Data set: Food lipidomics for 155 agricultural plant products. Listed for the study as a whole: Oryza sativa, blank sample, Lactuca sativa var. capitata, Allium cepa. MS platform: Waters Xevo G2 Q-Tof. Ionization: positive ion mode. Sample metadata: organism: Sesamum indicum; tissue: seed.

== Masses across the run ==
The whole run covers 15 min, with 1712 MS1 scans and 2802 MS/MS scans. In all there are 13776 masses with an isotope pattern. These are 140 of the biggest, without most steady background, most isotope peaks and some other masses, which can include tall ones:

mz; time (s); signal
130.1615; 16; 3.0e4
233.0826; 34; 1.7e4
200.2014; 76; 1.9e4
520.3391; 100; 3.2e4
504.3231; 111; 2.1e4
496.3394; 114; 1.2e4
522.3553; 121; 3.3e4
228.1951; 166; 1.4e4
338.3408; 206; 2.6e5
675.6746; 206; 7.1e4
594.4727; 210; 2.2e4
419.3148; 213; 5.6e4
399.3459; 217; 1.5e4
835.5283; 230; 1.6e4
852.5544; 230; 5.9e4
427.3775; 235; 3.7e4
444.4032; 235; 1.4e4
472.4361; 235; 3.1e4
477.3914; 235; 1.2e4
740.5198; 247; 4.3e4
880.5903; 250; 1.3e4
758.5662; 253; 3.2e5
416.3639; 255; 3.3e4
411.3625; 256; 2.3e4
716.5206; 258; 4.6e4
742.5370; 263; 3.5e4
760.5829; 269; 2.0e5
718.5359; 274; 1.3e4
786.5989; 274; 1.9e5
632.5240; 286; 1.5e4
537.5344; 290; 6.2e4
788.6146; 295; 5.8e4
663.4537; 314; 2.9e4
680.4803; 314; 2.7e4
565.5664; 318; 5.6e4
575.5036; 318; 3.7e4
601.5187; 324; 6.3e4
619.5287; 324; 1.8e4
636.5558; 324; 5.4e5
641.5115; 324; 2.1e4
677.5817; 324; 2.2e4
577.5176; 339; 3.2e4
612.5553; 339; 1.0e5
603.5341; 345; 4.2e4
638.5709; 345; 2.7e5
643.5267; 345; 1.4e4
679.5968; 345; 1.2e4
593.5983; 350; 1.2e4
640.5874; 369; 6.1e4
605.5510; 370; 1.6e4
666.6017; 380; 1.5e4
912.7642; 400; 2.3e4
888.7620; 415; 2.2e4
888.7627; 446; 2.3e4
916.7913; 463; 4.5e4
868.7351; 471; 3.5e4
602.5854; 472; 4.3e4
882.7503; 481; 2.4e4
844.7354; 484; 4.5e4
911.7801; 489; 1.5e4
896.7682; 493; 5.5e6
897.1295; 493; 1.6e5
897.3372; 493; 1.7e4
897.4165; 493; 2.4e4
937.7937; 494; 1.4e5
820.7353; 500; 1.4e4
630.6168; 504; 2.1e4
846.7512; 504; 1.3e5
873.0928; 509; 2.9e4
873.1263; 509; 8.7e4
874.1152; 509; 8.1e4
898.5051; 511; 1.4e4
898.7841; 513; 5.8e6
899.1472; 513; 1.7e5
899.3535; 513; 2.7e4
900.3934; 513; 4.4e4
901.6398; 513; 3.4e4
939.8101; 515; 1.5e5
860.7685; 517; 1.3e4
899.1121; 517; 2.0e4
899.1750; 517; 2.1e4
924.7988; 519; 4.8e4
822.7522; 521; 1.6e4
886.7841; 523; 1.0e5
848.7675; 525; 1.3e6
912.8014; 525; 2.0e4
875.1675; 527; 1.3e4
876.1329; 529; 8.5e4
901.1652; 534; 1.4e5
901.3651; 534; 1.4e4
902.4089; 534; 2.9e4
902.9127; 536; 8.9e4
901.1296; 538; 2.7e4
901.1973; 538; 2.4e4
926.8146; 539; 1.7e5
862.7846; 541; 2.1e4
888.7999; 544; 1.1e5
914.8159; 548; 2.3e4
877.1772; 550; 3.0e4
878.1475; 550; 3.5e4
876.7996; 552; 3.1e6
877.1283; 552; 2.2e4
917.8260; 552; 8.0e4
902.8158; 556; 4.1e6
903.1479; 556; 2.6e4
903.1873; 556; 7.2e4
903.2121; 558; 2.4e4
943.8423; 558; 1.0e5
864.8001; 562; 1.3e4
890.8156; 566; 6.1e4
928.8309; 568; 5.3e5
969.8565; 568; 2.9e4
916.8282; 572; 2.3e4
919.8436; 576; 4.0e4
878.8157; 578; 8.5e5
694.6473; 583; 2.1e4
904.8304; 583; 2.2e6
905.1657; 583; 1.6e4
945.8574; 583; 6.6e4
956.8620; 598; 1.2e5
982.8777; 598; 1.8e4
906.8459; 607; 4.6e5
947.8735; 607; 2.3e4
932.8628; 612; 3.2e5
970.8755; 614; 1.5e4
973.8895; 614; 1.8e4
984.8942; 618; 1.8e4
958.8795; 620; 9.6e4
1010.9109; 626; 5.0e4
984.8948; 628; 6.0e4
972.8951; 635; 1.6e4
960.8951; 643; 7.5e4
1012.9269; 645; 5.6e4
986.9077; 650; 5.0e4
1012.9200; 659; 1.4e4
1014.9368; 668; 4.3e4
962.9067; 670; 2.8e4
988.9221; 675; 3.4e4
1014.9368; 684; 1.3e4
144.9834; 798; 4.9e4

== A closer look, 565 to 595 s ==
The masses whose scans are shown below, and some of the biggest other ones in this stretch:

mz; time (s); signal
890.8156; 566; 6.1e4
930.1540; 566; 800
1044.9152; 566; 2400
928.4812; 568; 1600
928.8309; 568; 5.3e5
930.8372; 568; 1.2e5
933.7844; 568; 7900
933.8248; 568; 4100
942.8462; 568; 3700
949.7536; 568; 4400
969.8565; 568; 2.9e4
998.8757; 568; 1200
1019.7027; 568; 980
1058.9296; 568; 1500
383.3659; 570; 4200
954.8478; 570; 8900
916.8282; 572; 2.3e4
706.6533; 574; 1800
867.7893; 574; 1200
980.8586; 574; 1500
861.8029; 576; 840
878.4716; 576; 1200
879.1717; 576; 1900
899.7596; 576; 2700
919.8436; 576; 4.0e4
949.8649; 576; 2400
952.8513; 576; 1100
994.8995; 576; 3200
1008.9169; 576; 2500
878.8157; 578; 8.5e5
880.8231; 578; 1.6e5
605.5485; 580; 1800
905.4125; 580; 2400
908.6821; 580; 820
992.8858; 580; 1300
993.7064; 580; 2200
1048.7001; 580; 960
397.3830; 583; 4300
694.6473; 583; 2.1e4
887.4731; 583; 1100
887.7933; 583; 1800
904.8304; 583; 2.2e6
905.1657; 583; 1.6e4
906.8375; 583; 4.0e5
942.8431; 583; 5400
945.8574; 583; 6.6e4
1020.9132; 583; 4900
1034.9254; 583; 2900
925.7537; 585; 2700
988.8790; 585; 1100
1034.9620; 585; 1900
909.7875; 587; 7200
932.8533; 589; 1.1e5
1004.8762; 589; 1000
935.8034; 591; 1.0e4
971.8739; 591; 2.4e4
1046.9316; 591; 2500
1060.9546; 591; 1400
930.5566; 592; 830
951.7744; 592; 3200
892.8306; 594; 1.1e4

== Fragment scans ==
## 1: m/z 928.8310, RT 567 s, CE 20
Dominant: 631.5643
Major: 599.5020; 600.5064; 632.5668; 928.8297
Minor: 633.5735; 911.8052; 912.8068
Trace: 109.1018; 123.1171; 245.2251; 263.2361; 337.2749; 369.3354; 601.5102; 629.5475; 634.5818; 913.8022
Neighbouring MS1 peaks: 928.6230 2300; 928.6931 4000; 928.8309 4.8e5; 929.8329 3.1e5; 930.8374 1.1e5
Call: triacylglycerol; TG 56:4; C59H106O6; [M+NH4]+.
Peaks: 263.2361 C18H31O+; 369.3354 C23H45O3+; 599.5020 C39H67O4+; 631.5643 C41H75O4+; 911.8052 C59H107O6+ (loss of NH3); 912.8068 C58H106NO6+ (loss of CH4); 928.8297 C59H110NO6+ precursor

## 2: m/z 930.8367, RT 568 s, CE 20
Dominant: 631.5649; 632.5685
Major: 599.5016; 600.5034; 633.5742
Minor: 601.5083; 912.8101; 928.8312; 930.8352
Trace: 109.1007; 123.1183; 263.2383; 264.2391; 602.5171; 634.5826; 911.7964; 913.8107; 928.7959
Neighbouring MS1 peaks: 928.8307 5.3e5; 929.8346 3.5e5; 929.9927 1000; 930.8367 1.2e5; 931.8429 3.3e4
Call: Composition C59H110NO6+; not identified further. What was isolated is the M+2 isotope of that ion. Estimated probability 0.95.

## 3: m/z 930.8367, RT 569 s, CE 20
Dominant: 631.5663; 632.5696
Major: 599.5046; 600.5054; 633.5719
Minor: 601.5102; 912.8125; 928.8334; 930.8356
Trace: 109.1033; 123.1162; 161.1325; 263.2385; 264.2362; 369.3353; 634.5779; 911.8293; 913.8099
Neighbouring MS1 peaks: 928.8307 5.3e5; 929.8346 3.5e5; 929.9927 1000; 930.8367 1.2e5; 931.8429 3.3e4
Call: Best ion formula, uncertain: C59H110NO6+.

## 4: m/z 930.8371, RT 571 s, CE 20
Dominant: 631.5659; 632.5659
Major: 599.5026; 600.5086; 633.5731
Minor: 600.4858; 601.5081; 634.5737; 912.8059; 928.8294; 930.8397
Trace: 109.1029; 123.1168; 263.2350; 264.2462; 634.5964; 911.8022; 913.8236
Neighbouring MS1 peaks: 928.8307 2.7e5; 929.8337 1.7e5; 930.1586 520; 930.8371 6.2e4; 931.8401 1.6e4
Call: Composition C59H110NO6+; not identified further. What was isolated is the M+2 isotope of that ion. Estimated probability 0.95.

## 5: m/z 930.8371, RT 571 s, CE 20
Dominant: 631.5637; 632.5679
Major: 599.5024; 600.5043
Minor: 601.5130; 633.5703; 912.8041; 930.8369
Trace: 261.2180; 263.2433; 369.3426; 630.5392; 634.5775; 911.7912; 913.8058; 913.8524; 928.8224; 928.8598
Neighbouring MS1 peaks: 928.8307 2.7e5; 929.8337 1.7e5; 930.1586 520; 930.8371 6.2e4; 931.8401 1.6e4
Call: Composition C59H110NO6+; not identified further. What was isolated is the M+2 isotope of that ion.

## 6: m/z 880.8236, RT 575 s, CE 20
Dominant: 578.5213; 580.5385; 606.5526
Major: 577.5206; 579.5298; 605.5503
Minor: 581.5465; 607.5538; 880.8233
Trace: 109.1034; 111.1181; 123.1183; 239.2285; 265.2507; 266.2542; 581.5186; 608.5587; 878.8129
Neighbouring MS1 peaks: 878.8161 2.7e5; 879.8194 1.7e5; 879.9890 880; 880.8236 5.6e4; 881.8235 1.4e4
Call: Composition C55H108NO6+; not identified further. What was isolated is the M+2 isotope of that ion.

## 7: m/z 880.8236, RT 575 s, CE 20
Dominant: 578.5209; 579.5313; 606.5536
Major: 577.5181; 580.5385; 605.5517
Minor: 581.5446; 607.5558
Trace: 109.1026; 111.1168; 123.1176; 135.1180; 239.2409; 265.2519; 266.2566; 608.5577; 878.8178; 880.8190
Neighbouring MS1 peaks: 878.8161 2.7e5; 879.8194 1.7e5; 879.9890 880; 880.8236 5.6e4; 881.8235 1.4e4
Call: Best ion formula, uncertain: C55H108NO6+.

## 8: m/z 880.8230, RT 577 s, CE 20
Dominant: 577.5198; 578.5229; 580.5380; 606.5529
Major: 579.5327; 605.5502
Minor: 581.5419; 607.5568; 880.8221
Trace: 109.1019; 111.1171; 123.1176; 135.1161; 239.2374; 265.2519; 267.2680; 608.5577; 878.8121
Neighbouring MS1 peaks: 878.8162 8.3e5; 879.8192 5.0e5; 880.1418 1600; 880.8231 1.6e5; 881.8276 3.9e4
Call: Composition C55H108NO6+; not identified further. Estimated probability 0.96. Likely class: Glycerolipids. What was isolated is the M+2 isotope of that ion.

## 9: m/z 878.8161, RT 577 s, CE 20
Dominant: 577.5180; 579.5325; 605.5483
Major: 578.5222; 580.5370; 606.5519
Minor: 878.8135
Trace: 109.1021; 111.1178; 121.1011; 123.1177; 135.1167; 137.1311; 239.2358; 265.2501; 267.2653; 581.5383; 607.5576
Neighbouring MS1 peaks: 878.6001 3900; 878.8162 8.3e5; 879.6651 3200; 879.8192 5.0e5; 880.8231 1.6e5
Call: [M+NH4]+ of TG 52:1, C55H104O6 (rule-based lipid annotation).
Peaks: 239.2358 C16H31O+; 577.5180 C37H69O4+; 579.5325 C37H71O4+; 605.5483 C39H73O4+; 878.8135 C55H108NO6+ precursor

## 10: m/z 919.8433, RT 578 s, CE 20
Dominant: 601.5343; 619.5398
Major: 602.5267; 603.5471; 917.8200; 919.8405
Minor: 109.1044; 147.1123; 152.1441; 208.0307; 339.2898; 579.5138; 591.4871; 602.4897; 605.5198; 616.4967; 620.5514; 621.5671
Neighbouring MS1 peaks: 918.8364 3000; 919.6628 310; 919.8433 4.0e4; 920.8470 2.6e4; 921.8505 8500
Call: Composition C57H111N2O6+; not identified further. Another ion of the same compound would help confirm this. Estimated probability 0.95.
Peaks: 147.1123 C6H15N2O2+; 152.1441 C10H18N+; 339.2898 C21H39O3+; 579.5138 C35H67N2O4+; 603.5471 C38H71N2O3+; 619.5398 C38H71N2O4+; 919.8405 C57H111N2O6+ precursor

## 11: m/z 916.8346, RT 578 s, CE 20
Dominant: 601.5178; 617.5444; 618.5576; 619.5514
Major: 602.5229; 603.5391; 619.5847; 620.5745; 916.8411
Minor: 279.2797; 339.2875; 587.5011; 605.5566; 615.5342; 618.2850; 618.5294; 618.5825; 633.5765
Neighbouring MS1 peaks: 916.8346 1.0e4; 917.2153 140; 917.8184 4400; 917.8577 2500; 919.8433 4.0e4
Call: Composition C58H110NO6+; not identified further. Estimated probability 0.94.
Peaks: 339.2875 C21H39O3+; 587.5011 C38H67O4+; 601.5178 C39H69O4+; 603.5391 C39H71O4+; 615.5342 C40H71O4+; 618.5825 C40H76NO3+; 633.5765 C41H77O4+; 916.8411 C58H110NO6+ precursor

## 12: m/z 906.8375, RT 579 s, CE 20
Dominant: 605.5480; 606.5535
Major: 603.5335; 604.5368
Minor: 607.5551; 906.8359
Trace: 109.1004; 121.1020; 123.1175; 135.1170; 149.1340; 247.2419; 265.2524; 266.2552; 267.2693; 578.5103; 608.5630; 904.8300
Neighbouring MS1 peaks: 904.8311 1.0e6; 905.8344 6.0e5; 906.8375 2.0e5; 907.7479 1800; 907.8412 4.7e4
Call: Best ion formula, uncertain: C57H110NO6+.

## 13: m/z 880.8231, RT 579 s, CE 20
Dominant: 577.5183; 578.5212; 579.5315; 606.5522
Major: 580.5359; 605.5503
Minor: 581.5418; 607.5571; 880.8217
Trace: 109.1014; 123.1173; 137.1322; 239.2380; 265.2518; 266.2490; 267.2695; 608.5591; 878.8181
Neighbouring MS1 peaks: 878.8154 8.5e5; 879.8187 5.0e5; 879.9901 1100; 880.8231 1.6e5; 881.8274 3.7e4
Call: Composition C55H108NO6+; not identified further. What was isolated is the M+2 isotope of that ion.

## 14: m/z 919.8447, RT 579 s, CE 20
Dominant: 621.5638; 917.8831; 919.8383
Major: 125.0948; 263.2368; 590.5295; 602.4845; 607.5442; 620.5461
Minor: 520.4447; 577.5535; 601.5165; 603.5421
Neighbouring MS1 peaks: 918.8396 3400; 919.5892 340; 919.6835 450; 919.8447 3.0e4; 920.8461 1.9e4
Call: Composition C57H111N2O6+; not identified further. Another ion of the same compound would help confirm this. Estimated probability 0.98.
Peaks: 125.0948 C8H13O+; 263.2368 C18H31O+; 577.5535 C38H73O3+; 601.5165 C34H69N2O6+; 607.5442 C37H71N2O4+; 919.8383 C57H111N2O6+ precursor

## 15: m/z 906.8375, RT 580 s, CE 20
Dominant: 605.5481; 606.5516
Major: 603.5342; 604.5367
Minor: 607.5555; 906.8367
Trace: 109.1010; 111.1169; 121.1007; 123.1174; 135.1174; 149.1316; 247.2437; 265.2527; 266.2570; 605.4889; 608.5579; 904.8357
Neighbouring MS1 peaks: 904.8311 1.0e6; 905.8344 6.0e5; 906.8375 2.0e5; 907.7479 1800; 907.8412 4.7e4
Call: Composition C57H110NO6+; not identified further. What was isolated is the M+2 isotope of that ion.

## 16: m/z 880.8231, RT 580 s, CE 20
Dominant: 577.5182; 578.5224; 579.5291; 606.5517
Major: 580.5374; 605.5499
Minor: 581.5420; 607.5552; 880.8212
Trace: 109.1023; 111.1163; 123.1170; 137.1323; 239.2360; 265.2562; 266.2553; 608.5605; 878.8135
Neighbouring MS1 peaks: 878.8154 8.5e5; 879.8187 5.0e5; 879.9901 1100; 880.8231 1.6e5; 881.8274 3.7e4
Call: Composition C55H108NO6+; not identified further. What was isolated is the M+2 isotope of that ion.

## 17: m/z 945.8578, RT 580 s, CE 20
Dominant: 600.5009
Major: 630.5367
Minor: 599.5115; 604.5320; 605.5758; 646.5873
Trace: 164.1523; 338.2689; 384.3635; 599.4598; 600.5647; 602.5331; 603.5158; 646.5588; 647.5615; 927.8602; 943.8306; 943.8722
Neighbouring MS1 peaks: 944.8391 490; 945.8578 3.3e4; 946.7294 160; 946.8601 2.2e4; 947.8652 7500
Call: Composition C59H113N2O6+; not identified further. Another ion of the same compound would help confirm this. Estimated probability 0.98.
Peaks: 338.2689 C20H36NO3+; 384.3635 C27H46N+; 602.5331 C35H72NO6+; 604.5320 C38H70NO4+; 647.5615 C41H75O5+

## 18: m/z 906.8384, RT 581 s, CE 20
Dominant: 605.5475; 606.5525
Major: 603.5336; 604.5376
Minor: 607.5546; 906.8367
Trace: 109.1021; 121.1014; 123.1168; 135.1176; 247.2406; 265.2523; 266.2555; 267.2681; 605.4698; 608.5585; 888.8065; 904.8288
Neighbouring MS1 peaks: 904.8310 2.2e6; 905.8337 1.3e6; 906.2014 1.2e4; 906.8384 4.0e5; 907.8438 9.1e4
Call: Composition C57H110NO6+; not identified further. What was isolated is the M+2 isotope of that ion. Estimated probability 0.94.

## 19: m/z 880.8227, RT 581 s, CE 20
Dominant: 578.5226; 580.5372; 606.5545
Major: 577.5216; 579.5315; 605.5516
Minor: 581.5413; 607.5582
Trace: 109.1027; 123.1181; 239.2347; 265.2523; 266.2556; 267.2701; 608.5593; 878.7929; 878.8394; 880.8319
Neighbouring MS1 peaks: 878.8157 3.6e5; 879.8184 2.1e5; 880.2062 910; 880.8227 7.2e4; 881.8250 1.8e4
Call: Best ion formula, uncertain: C55H108NO6+.

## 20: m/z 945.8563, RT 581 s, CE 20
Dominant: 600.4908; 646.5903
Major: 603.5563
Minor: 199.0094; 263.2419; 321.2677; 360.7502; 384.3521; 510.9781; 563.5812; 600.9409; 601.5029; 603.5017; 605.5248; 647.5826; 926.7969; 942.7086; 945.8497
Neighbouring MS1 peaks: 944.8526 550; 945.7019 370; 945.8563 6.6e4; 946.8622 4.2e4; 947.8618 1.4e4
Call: Composition C59H113N2O6+; not identified further. Another ion of the same compound would help confirm this. Estimated probability 0.96.
Peaks: 603.5017 C38H67O5+; 603.5563 C36H75O6+; 605.5248 C37H69N2O4+; 945.8497 C59H113N2O6+ precursor

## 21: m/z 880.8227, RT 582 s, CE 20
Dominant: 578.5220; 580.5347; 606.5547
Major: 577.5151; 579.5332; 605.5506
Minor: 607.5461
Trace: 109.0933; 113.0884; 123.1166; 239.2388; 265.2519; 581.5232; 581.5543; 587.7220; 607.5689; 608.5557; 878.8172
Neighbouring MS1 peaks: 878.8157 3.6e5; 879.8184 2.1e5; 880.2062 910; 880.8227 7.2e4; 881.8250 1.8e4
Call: Composition C55H108NO6+; not identified further. What was isolated is the M+2 isotope of that ion. Estimated probability 0.95.

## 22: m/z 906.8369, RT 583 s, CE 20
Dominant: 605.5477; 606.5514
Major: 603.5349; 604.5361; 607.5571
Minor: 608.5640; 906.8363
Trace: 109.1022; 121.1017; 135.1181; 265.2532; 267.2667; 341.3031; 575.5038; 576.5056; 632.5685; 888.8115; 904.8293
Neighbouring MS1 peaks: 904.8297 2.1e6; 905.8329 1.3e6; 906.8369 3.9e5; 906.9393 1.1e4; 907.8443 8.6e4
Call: Composition C57H110NO6+; not identified further. What was isolated is the M+2 isotope of that ion.

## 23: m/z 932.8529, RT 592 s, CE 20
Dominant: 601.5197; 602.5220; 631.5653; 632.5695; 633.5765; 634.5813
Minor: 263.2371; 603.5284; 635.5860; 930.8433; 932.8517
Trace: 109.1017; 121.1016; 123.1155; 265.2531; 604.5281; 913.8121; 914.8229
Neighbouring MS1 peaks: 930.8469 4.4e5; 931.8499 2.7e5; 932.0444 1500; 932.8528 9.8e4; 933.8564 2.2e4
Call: Composition C59H112NO6+; not identified further. Estimated probability 0.95. Likely class: Glycerolipids. What was isolated is the M+2 isotope of that ion.

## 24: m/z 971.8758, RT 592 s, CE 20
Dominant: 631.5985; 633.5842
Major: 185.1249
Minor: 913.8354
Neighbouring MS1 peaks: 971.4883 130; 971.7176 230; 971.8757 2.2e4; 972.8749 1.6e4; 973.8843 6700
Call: Best ion formula, uncertain: C61H115N2O6+. Another ion of the same compound would help confirm this. Estimated probability 0.90.
Peaks: 633.5842 C41H77O4+; 913.8354 C58H109N2O5+ (loss of C3H6O)

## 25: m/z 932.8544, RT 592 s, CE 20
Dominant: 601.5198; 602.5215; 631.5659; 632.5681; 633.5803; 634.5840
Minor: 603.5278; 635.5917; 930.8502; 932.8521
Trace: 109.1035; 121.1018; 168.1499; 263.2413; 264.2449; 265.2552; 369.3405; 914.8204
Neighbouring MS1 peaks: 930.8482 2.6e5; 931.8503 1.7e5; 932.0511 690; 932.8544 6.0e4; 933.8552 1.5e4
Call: Composition C59H112NO6+; not identified further. What was isolated is the M+2 isotope of that ion.

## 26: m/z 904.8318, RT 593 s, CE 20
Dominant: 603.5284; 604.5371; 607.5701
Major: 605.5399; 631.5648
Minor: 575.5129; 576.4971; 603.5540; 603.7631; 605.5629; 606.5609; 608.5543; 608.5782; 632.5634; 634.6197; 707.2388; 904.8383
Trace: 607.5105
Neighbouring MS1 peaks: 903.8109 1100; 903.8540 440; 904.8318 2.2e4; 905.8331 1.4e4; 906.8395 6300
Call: Composition C57H110NO6+; not identified further. Estimated probability 0.95. Likely class: Glycerolipids.
Peaks: 576.4971 C36H66NO4+; 603.5540 C36H75O6+; 607.5701 C39H75O4+; 631.5648 C41H75O4+; 632.5634 C40H74NO4+; 904.8383 C57H110NO6+ precursor

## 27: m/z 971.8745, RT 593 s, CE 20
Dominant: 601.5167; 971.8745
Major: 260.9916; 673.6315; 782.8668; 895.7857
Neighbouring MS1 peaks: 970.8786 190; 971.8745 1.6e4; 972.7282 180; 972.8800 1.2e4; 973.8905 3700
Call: Best ion formula, uncertain: C61H115N2O6+. Another ion of the same compound would help confirm this. Estimated probability 0.88.
Peaks: 673.6315 C41H85O6+; 971.8745 C61H115N2O6+ precursor

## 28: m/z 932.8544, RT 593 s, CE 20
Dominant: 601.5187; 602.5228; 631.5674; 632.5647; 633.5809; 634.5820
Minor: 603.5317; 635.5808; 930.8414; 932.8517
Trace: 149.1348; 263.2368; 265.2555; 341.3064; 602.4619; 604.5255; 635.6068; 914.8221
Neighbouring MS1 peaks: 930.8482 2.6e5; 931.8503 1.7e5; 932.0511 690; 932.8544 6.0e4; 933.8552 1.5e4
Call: Composition C59H112NO6+; not identified further. Estimated probability 0.94. Likely class: Glycerolipids. What was isolated is the M+2 isotope of that ion.

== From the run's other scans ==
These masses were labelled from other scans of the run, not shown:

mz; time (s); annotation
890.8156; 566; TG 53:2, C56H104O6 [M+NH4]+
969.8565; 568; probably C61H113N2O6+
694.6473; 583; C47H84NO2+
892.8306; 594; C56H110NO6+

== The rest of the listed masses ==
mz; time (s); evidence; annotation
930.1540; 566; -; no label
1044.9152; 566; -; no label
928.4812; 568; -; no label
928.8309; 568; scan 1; TG 56:4, C59H106O6 [M+NH4]+
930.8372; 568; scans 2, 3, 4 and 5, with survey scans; probably an isotope peak of 928.8309
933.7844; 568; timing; probably [M+Na]+ of the molecule that gives 928.8309 (TG 56:4)
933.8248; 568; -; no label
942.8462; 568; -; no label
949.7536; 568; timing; probably [M+K]+ of the molecule that gives 928.8309 (TG 56:4)
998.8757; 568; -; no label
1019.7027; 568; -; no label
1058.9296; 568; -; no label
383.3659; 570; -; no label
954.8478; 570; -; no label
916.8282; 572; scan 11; C58H110NO6+
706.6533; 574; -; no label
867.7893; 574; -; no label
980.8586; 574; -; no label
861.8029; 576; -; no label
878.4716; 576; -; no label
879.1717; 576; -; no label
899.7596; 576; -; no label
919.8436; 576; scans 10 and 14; probably C57H111N2O6+
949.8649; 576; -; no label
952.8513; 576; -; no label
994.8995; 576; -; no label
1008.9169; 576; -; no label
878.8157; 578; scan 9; TG 52:1, C55H104O6 [M+NH4]+
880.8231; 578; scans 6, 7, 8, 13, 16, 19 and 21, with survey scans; probably an isotope peak of 878.8157
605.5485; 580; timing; probably an in-source fragment of the molecule that gives 878.8157 (TG 52:1)
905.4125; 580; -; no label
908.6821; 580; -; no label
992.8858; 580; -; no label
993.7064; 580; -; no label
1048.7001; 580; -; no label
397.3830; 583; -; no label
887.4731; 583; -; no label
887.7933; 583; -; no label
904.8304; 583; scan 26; C57H110NO6+
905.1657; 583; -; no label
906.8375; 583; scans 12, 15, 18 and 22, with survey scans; probably an isotope peak of 904.8304
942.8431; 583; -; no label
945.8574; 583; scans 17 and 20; probably C59H113N2O6+
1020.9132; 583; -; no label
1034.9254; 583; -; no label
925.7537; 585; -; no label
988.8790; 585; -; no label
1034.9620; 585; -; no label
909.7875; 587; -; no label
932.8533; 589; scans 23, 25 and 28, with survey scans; probably an isotope peak of 930.8467
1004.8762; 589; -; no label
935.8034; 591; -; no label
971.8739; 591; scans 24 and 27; tentatively C61H115N2O6+
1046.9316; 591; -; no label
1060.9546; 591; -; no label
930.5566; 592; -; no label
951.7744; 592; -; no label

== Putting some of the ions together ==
- At 568 s, 3 masses probably come from one molecule, TG 56:4 (C59H106O6): 928.8309 [M+NH4]+, 933.7844 [M+Na]+ and 949.7536 [M+K]+.
- At 578 s, 2 masses probably come from one molecule, TG 52:1 (C55H104O6): 878.8157 [M+NH4]+ and 605.5485 fragment.